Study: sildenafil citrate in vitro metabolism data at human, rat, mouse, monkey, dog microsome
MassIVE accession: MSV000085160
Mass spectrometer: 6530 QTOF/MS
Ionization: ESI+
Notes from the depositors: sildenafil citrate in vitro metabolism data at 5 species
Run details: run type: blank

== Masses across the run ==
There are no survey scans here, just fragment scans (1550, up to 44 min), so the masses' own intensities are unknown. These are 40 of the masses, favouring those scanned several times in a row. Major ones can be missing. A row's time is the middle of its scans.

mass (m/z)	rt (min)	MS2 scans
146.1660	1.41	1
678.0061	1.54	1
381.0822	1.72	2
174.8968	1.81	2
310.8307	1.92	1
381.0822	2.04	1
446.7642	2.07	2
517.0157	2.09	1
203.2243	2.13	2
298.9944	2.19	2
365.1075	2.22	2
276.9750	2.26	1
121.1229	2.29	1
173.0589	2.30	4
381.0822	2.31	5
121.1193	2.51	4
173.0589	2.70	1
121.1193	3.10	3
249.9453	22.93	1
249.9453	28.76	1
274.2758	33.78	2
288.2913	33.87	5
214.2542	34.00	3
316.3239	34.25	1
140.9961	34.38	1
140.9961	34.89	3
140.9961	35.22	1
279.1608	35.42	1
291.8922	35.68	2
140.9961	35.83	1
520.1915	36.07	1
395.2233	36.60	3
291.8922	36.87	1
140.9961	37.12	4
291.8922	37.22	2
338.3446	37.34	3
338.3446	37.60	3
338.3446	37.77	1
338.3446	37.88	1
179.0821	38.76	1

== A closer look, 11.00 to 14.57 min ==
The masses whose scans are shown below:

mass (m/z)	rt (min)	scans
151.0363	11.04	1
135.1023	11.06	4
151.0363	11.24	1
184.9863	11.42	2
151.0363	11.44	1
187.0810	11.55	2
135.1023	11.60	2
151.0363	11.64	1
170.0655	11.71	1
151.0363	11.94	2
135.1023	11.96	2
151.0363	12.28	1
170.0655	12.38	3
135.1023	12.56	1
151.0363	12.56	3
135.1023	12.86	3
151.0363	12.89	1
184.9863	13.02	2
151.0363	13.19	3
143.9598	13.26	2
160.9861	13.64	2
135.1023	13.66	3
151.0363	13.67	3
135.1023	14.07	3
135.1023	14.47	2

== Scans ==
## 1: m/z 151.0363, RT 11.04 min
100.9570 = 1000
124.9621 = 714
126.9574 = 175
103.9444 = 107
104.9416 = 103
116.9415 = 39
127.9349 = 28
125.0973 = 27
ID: Reads as inorganic or metal-containing ion. A better scan would help confirm this.

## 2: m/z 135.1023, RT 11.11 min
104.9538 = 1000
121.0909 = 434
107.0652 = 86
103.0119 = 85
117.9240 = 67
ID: The ion is C6H15O3+. A better scan would help confirm this. Much of the strong signal is not assigned to this ion.

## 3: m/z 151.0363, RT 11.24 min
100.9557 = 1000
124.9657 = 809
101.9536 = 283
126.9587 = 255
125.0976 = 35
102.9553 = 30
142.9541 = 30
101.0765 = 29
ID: Reads as inorganic or metal-containing ion.

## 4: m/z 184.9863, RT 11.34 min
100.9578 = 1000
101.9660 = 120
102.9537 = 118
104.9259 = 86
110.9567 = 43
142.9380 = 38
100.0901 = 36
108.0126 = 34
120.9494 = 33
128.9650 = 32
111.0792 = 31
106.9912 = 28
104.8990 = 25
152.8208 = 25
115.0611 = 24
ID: Reads as inorganic or metal-containing ion. A better scan would help confirm this.

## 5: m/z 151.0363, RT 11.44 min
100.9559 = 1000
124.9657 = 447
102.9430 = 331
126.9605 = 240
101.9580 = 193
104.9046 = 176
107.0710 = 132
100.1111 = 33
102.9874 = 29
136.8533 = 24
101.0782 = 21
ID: Reads as inorganic or metal-containing ion.

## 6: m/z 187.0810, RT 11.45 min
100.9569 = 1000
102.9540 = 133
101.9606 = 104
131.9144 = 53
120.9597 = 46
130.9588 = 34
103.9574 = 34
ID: Reads as inorganic or metal-containing ion.

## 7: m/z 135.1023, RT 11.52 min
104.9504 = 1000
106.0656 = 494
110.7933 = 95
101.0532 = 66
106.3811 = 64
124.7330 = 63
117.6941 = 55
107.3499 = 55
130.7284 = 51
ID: The ion is C6H15O3+. A better scan would help confirm this. Much of the strong signal is not assigned to this ion.

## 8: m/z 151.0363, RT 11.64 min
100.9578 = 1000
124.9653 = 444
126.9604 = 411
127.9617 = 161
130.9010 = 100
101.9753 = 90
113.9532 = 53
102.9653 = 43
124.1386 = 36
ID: Reads as inorganic or metal-containing ion.

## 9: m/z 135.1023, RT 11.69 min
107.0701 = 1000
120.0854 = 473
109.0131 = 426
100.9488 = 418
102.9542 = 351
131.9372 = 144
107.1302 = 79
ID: C6H15O3+; most likely C6H14O3 as [M+H]+. No structure assigned. Much of the strong signal is not assigned to this ion.

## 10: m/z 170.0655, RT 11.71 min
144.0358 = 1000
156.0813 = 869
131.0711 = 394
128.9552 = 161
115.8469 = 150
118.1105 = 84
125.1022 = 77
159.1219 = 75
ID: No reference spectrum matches. No formula scored well.

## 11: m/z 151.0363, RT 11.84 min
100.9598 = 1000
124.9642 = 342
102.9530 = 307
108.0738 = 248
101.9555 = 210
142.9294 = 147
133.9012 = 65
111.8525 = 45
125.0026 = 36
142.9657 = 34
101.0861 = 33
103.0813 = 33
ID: Reads as inorganic or metal-containing ion.

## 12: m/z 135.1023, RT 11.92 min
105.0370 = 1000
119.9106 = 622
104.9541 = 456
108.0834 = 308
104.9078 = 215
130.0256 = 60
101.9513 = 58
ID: Tentative composition C6H15O3+. Much of the strong signal is not assigned to this ion.

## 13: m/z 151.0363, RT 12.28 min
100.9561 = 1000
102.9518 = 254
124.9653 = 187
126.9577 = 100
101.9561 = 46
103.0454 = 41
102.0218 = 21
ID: Reads as inorganic or metal-containing ion.

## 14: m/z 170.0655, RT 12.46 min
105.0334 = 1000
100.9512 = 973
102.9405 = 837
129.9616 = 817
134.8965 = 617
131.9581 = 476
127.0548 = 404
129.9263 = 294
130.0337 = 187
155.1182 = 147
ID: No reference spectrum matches. No formula scored well.

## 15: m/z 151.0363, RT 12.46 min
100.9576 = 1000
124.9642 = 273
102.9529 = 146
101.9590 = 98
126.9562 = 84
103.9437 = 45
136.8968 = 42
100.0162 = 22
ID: Reads as inorganic or metal-containing ion.

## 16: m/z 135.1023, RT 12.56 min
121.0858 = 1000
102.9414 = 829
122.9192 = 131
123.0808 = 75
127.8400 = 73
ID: C6H15O3+; most likely C6H14O3 as [M+H]+. No structure assigned.
Peaks: 121.0858 = C5H13O3+ (CH2 lost)
Possible structures for C6H14O3 [M+H]+ (probability): Diglyme, COCCOCCOC (25%); 2-(2-Ethoxyethoxy)ethanol, CCOCCOCCO (4%); 1,2,6-Hexanetriol, OCCCCC(O)CO (4%); none of these (67%)

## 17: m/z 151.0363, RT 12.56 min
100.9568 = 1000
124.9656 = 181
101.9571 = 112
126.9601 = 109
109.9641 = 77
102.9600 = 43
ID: Reads as inorganic or metal-containing ion.

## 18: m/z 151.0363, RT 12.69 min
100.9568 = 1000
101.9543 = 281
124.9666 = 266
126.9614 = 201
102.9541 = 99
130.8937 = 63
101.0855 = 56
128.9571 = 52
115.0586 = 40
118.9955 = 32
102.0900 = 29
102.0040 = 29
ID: Reads as inorganic or metal-containing ion.

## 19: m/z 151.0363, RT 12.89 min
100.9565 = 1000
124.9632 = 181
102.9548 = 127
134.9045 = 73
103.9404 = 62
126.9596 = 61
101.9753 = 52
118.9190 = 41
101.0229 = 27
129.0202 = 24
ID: Reads as inorganic or metal-containing ion.

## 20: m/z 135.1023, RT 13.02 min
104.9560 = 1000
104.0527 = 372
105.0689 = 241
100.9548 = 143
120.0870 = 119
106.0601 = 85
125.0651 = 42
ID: Tentative composition C6H15O3+. Much of the strong signal is not assigned to this ion.

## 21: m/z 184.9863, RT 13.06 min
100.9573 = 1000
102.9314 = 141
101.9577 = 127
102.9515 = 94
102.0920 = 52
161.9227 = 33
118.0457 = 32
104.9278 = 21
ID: Reads as inorganic or metal-containing ion.

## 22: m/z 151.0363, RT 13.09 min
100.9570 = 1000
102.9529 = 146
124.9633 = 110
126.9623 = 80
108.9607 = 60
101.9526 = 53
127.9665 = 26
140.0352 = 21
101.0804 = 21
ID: Reads as inorganic or metal-containing ion.

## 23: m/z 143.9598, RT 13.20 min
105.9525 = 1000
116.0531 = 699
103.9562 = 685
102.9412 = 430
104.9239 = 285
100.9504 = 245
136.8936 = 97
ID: Reads as inorganic or metal-containing ion.

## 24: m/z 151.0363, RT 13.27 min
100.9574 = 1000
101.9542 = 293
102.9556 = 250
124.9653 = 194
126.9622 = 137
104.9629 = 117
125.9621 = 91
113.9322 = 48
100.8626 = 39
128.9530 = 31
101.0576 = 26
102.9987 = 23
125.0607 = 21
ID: Reads as inorganic or metal-containing ion.

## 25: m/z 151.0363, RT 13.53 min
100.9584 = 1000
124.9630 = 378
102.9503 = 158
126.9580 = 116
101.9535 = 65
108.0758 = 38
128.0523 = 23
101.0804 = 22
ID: Reads as inorganic or metal-containing ion.

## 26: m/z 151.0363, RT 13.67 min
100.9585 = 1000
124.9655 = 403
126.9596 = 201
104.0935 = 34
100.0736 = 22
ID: Reads as inorganic or metal-containing ion.

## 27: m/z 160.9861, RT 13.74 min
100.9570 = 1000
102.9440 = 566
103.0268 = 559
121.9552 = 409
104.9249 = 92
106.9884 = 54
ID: Reads as inorganic or metal-containing ion.

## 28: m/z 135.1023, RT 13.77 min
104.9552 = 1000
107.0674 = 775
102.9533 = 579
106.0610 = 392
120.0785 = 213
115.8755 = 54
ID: Tentative composition C6H15O3+. Much of the strong signal is not assigned to this ion.

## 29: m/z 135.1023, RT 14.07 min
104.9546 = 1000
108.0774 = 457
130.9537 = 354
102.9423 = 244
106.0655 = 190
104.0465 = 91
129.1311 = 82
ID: Tentative composition C6H15O3+. Much of the strong signal is not assigned to this ion.

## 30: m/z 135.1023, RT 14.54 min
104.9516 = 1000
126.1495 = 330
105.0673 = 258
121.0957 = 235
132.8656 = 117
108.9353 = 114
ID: Tentative composition C6H15O3+. Much of the strong signal is not assigned to this ion.

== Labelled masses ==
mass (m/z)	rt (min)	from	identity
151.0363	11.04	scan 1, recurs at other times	probably an inorganic or metal-containing ion (perhaps background, or a peak's tail)
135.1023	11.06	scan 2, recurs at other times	probably C6H15O3+ (the spectrum may be mixed) (perhaps background, or a peak's tail)
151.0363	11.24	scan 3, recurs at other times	probably an inorganic or metal-containing ion (perhaps background, or a peak's tail)
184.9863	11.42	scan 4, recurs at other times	probably an inorganic or metal-containing ion (perhaps background, or a peak's tail)
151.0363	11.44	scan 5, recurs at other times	probably an inorganic or metal-containing ion (perhaps background, or a peak's tail)
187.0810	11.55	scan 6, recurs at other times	probably an inorganic or metal-containing ion (perhaps background, or a peak's tail)
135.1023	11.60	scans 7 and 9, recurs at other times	probably C6H14O3 [M+H]+ (the spectrum may be mixed) (perhaps background, or a peak's tail)
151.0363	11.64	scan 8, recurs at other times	probably an inorganic or metal-containing ion (perhaps background, or a peak's tail)
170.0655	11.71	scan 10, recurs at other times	unlabelled (perhaps background, or a peak's tail)
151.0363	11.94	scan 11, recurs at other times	probably an inorganic or metal-containing ion (perhaps background, or a peak's tail)
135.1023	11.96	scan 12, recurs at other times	tentatively C6H15O3+ (the spectrum may be mixed) (perhaps background, or a peak's tail)
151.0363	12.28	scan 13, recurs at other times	probably an inorganic or metal-containing ion (perhaps background, or a peak's tail)
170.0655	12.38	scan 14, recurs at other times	unlabelled (perhaps background, or a peak's tail)
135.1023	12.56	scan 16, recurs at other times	probably C6H14O3 [M+H]+ (perhaps background, or a peak's tail)
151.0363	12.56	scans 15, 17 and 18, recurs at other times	probably an inorganic or metal-containing ion (perhaps background, or a peak's tail)
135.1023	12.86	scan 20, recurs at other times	tentatively C6H15O3+ (the spectrum may be mixed) (perhaps background, or a peak's tail)
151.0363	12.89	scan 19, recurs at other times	probably an inorganic or metal-containing ion (perhaps background, or a peak's tail)
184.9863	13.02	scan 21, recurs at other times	probably an inorganic or metal-containing ion (perhaps background, or a peak's tail)
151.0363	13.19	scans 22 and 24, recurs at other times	probably an inorganic or metal-containing ion (perhaps background, or a peak's tail)
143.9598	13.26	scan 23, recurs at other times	probably an inorganic or metal-containing ion (perhaps background, or a peak's tail)
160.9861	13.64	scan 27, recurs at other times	probably an inorganic or metal-containing ion (perhaps background, or a peak's tail)
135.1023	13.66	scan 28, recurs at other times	tentatively C6H15O3+ (the spectrum may be mixed) (perhaps background, or a peak's tail)
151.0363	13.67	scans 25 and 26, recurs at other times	probably an inorganic or metal-containing ion (perhaps background, or a peak's tail)
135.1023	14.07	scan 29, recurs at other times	tentatively C6H15O3+ (the spectrum may be mixed) (perhaps background, or a peak's tail)
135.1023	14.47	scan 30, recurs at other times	tentatively C6H15O3+ (the spectrum may be mixed) (perhaps background, or a peak's tail)